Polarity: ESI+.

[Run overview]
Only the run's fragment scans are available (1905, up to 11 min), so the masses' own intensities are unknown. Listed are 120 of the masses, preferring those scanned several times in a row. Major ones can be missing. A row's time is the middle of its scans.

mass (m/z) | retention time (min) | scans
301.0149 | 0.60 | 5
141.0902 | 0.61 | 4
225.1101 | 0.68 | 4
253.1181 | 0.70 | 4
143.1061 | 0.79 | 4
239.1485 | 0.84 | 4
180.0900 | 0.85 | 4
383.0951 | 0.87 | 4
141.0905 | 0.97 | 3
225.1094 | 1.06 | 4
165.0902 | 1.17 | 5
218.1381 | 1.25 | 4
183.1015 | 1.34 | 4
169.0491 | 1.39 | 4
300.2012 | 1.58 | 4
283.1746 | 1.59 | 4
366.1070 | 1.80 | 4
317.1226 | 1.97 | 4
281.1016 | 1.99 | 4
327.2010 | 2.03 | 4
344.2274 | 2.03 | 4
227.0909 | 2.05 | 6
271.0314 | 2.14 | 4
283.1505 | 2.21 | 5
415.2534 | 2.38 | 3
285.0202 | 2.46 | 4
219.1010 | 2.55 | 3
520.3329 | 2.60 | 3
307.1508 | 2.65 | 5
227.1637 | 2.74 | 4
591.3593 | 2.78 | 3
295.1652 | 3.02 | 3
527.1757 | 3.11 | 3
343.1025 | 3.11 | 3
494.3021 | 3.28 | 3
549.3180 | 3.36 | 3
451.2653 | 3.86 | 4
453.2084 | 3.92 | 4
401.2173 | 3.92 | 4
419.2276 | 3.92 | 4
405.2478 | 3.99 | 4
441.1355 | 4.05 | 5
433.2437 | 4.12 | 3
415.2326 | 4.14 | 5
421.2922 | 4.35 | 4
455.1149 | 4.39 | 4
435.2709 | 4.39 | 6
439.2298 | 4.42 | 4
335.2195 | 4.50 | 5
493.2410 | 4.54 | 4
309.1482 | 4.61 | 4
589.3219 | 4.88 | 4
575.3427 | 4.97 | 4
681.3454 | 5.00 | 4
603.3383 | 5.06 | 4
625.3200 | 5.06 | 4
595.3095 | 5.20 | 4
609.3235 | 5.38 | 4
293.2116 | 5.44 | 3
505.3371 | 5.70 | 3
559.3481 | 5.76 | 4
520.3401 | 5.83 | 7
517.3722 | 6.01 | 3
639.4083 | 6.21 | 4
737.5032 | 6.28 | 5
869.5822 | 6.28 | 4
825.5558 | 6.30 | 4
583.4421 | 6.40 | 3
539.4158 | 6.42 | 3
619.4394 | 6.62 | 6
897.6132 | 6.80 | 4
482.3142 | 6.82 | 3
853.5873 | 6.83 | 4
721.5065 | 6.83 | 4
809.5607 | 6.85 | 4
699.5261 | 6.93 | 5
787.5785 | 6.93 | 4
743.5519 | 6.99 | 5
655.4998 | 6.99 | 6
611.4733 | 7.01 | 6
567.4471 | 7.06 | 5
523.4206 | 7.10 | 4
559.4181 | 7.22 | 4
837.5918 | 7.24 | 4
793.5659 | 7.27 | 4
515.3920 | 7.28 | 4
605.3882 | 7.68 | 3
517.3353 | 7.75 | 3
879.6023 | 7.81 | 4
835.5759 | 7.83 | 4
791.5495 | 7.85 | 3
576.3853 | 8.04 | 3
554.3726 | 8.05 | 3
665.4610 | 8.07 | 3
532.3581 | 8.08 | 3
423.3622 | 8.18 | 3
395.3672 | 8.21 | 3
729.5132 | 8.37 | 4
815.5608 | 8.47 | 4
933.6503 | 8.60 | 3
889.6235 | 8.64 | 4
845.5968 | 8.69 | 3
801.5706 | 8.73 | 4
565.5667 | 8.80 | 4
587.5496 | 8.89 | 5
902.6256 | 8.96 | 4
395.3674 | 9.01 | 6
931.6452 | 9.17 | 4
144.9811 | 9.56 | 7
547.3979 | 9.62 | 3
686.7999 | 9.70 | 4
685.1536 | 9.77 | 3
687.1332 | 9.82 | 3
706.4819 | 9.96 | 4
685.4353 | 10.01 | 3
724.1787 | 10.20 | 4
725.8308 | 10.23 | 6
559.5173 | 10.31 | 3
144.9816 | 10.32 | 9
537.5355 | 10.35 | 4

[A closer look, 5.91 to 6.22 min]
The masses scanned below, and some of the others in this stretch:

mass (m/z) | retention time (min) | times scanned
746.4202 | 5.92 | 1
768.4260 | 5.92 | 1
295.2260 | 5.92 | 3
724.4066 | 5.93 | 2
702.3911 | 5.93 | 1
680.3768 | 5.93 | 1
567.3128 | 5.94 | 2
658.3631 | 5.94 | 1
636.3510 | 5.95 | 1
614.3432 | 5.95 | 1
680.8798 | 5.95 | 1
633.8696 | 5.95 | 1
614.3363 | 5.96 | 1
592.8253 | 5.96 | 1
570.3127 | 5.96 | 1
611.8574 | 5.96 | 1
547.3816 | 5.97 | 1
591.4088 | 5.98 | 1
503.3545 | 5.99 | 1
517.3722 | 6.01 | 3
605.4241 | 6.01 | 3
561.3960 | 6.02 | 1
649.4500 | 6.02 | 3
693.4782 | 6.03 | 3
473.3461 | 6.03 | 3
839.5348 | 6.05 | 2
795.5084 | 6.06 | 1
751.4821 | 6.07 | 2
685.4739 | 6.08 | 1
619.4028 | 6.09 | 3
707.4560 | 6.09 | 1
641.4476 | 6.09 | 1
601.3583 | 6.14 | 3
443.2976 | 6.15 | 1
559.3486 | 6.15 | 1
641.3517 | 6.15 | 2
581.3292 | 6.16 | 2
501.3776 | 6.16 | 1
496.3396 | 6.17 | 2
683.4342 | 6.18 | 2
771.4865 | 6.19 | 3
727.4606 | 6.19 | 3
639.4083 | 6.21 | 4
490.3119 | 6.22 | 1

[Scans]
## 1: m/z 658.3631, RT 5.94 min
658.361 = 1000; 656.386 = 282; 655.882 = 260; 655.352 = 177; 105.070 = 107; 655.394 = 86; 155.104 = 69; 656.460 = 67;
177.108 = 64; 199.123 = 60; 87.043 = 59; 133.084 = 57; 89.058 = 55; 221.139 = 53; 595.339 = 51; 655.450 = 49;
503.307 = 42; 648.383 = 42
Low-mass fragments fit 105.070 C8H9+, 87.043 C4H7O2+. No formula scored well. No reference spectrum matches.

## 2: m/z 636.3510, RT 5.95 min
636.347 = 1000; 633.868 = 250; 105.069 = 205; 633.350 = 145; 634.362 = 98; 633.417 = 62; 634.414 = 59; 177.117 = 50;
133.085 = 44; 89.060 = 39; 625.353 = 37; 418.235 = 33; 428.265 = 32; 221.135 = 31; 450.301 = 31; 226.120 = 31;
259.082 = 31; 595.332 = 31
Low-mass fragments fit 133.085 C6H13O3+, 105.069 C8H9+. Often a marker: 133.085 (polyethylene glycol unit); isomers are possible. No formula scored well. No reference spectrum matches.

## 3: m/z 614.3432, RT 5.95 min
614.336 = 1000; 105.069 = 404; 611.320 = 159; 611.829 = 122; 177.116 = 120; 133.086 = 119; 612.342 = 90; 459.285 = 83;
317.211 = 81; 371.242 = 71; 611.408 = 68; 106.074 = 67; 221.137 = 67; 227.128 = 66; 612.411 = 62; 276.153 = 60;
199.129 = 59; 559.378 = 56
Low-mass fragments fit 133.086 C6H13O3+. Often a marker: 133.086 (polyethylene glycol unit); isomers are possible. No formula scored well. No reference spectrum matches.

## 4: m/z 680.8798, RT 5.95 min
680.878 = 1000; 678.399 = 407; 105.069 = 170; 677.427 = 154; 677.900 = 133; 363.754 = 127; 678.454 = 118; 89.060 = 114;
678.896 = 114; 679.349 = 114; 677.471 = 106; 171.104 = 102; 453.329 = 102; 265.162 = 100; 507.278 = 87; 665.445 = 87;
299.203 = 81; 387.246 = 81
Low-mass fragments fit 105.069 C8H9+, 89.060 C4H9O2+. Often a marker: 89.060 (polyethylene glycol unit); isomers are possible. No formula scored well. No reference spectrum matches.

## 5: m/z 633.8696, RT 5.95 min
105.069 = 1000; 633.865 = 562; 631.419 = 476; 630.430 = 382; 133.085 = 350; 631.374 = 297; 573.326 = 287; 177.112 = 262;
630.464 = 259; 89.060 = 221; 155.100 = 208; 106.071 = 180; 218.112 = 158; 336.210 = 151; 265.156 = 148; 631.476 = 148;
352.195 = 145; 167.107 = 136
Low-mass fragments fit 167.107 C10H15O2+, 105.069 C8H9+. No formula scored well. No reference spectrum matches.

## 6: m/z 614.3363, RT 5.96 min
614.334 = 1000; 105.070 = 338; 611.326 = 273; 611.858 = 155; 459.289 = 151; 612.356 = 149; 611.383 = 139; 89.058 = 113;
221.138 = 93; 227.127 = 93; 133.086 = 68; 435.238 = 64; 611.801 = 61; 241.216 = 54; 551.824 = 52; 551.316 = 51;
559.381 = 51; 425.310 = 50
Low-mass fragments fit 133.086 C6H13O3+, 105.070 C8H9+. Often a marker: 133.086 (polyethylene glycol unit); isomers are possible. No formula scored well. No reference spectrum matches.

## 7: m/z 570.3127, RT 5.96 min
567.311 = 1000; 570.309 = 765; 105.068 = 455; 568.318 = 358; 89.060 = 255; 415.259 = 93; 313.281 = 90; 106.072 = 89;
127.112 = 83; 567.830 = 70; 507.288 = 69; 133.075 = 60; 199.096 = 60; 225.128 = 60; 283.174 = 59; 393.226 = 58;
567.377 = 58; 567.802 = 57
Low-mass fragments fit 127.112 C8H15O+, 89.060 C4H9O2+. Often a marker: 89.060 (polyethylene glycol unit); isomers are possible. No formula scored well. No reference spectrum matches.

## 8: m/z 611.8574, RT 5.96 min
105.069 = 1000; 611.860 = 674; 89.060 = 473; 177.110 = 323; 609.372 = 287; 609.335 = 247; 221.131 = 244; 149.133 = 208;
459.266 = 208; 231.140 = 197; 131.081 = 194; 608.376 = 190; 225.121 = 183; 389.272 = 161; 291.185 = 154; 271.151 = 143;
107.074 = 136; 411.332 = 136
Low-mass fragments fit 131.081 C5H11N2O2+, 105.069 C8H9+, 89.060 C4H9O2+. Often a marker: 89.060 (polyethylene glycol unit); isomers are possible. No formula scored well. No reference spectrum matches.

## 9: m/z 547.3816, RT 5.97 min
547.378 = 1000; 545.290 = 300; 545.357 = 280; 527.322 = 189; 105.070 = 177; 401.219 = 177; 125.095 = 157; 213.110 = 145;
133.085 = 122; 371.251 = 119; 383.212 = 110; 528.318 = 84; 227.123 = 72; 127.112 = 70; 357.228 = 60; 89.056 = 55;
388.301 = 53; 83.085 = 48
Best ion formula, uncertain: C27H56NaO9+. This ion alone may not settle the call.

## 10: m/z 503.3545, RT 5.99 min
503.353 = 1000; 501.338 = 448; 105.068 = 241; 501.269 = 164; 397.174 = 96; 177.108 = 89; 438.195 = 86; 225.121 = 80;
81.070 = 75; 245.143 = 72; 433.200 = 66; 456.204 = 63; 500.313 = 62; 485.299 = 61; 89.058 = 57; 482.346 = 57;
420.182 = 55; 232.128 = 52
Best ion formula, uncertain: C25H52NaO8+. This ion alone may not settle the call.

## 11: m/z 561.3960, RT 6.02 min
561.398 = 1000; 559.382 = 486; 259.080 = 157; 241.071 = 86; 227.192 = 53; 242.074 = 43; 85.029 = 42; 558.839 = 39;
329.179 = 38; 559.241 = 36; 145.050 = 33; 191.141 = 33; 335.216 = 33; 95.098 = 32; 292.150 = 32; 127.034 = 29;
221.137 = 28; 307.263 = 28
Best ion formula, uncertain: C28H58NaO9+. This scan alone may not settle the call.

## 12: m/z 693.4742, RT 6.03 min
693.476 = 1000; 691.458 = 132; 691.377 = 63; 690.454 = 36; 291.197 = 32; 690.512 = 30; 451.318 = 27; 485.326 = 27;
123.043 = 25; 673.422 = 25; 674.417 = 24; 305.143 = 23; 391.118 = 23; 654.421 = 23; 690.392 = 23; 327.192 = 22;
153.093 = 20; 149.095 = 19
No formula scored well. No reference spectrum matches.

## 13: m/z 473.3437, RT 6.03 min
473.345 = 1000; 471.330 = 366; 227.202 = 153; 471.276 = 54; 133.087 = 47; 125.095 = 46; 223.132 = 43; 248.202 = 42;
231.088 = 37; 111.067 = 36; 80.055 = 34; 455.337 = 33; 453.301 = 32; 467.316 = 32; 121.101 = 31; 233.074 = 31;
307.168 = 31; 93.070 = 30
Low-mass fragments fit 121.101 C9H13+, 93.070 C7H9+. No formula scored well. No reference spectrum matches.

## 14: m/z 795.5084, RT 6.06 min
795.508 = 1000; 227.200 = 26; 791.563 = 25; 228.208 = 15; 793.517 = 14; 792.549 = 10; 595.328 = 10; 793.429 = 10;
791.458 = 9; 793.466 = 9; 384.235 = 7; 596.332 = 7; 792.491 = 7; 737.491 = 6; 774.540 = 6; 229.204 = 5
Best ion formula, uncertain: C38H76NaO15+. This ion alone may not settle the call.

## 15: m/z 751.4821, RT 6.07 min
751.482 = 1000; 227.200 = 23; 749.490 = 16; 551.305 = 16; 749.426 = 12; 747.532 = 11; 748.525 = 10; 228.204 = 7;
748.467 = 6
Best ion formula, uncertain: C36H72NaO14+. This scan alone may not settle the call.

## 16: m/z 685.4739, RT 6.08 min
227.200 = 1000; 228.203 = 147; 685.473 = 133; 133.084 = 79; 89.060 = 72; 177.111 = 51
[M+H]+ of C34H68O13; a weak lead is CCCCCCCCCCCC(=O)OCCOCCOCCOCCOCCOCCOCCOCCOCCOCCOCCO or something close to it. This scan alone may not settle the call. (p = 0.52).
Annotated peaks: 685.473 precursor; 227.200 C14H27O2+; 89.060 C4H9O2+

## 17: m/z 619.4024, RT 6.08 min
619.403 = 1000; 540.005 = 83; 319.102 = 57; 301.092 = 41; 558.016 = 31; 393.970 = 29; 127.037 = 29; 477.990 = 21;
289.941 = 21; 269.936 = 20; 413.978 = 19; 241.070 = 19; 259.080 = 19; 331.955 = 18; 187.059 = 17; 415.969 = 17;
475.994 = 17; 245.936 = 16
Best ion formula, uncertain: C30H60NaO11+.

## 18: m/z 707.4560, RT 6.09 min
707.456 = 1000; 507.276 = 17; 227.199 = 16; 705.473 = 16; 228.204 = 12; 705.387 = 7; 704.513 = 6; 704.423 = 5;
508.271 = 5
Elutes with scan 16, and the two masses fit one molecule, C34H68O13, as [M+H]+ there and [M+Na]+ here. The ion is then C34H68NaO13+.

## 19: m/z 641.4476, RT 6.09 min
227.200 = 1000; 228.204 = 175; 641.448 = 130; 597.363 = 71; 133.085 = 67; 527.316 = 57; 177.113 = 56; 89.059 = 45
Best ion formula, uncertain: C32H65O12+. This ion alone may not settle the call. (p = 0.75).
Annotated peaks: 641.448 precursor; 227.200 C14H27O2+; 133.085 C6H13O3+; 89.059 C4H9O2+

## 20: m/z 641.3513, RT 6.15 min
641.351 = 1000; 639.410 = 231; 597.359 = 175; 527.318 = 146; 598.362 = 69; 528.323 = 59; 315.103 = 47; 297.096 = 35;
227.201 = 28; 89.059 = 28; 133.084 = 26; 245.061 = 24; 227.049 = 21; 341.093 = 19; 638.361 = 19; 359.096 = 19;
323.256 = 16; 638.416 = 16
Likely formula C31H54O12 ([M+Na]+, ion C31H54NaO12+). (p = 0.92).
Annotated peaks: 641.351 precursor; 597.359 C30H54NaO10+; 359.096 C15H19O10+; 323.256 C20H35O3+; 315.103 C12H20NaO8+; 297.096 C14H17O7+; 89.059 C4H9O2+

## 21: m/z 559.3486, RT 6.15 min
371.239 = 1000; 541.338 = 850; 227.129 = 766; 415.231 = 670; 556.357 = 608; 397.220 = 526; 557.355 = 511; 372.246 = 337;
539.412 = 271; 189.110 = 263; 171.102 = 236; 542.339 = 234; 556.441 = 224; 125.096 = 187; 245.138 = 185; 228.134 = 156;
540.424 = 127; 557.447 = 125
Best ion formula, uncertain: C29H51O10+. This scan alone may not settle the call.

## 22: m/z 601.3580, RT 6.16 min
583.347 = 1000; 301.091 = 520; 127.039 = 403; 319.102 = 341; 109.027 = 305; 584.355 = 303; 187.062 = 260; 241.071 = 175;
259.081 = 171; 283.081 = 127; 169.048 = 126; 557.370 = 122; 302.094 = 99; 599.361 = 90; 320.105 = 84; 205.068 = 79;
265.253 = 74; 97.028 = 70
Losses from the precursor: H2O to 583.347. Low-mass fragments fit 127.039 C6H7O3+, 97.028 C5H5O2+. Ranked ion formulas (unconfirmed): C32H49N4O7+ 0.13. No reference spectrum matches.

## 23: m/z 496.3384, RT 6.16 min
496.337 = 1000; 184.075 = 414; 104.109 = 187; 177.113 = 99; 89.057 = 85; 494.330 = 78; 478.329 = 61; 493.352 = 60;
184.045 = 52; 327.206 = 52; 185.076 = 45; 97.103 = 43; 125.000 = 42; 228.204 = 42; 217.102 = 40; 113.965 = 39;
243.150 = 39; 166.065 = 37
The ion is C24H51NO7P+.

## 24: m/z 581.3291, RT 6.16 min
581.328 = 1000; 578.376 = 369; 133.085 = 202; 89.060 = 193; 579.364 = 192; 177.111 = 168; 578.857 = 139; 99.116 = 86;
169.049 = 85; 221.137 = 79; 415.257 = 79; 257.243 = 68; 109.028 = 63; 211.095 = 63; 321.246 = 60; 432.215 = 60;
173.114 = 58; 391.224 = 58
The ion is C29H50NaO10+. This scan alone may not settle the call.

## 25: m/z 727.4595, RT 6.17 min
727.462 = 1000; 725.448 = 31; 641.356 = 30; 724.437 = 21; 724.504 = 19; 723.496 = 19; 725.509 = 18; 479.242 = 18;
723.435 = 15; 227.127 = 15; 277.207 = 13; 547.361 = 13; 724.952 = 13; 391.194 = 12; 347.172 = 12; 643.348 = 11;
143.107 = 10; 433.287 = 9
Best ion formula, uncertain: C39H67O12+. This scan alone may not settle the call.

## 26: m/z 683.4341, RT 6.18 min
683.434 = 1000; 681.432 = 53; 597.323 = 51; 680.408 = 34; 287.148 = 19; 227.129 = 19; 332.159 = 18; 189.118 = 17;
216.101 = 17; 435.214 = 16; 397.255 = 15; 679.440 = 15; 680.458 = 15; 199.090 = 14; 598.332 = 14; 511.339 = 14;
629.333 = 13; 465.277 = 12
Best ion formula, uncertain: C37H63O11+. This scan alone may not settle the call.

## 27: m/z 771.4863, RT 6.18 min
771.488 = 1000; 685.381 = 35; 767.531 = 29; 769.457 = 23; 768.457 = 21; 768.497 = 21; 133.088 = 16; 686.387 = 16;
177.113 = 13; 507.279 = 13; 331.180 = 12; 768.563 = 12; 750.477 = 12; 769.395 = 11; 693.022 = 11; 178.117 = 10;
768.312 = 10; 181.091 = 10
Best ion formula, uncertain: C41H71O13+. This scan alone may not settle the call.

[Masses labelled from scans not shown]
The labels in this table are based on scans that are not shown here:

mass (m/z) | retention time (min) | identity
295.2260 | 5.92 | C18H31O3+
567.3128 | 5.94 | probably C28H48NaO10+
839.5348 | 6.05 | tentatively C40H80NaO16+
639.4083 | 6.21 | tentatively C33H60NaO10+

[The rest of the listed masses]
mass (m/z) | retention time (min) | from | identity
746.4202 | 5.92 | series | probably an ethoxylated polymer, in a series 44.026 Da apart in neutral mass
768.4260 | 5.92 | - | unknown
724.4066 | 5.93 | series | probably an ethoxylated polymer, in a series 44.026 Da apart in neutral mass
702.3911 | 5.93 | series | probably an ethoxylated polymer, in a series 44.026 Da apart in neutral mass
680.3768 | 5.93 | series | probably an ethoxylated polymer, in a series 44.026 Da apart in neutral mass
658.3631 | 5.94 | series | probably an ethoxylated polymer, in a series 44.026 Da apart in neutral mass
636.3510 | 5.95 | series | probably an ethoxylated polymer, in a series 44.026 Da apart in neutral mass
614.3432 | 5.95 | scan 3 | unknown
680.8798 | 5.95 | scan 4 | unknown
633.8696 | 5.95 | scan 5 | unknown
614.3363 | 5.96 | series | probably an ethoxylated polymer, in a series 44.026 Da apart in neutral mass
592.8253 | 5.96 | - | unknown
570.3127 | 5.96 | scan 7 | unknown
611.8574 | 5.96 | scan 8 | unknown
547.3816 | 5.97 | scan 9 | tentatively C27H56NaO9+
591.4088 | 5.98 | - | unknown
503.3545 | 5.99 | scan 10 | tentatively C25H52NaO8+
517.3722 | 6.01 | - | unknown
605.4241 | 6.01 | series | probably an ethoxylated polymer, in a series 44.026 Da apart in neutral mass
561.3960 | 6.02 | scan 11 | tentatively C28H58NaO9+, in a PEG-type series, so probably a contaminant
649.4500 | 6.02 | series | probably an ethoxylated polymer, in a series 44.026 Da apart in neutral mass
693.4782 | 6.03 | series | probably an ethoxylated polymer, in a series 44.026 Da apart in neutral mass
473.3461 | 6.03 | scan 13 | unknown
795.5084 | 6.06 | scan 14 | tentatively C38H76NaO15+
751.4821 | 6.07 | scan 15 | tentatively C36H72NaO14+
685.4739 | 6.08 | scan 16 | tentatively CCCCCCCCCCCC(=O)OCCOCCOCCOCCOCCOCCOCCOCCOCCOCCOCCO or an isomer, C34H68O13 [M+H]+, usually a lab contaminant
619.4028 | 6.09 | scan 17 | tentatively C30H60NaO11+
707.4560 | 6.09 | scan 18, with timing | probably [M+Na]+ of the molecule that gives 685.4739 (C34H68O13), usually a lab contaminant
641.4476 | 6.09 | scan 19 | tentatively C32H65O12+
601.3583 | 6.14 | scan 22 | unknown
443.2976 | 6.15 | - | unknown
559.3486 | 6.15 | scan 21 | tentatively C29H51O10+
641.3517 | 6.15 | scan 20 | probably C31H54O12 [M+Na]+
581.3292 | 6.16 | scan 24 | probably C29H50NaO10+
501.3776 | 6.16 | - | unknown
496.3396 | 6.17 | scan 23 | probably C24H51NO7P+
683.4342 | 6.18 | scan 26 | tentatively C37H63O11+
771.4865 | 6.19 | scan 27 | tentatively C41H71O13+
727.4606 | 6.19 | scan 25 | tentatively C39H67O12+
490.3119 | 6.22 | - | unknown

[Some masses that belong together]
- At 6.08 min, 2 masses probably come from one molecule, tentatively CCCCCCCCCCCC(=O)OCCOCCOCCOCCOCCOCCOCCOCCOCCOCCOCCO or an isomer (C34H68O13), usually a lab contaminant: 685.4739 [M+H]+ and 707.4560 [M+Na]+.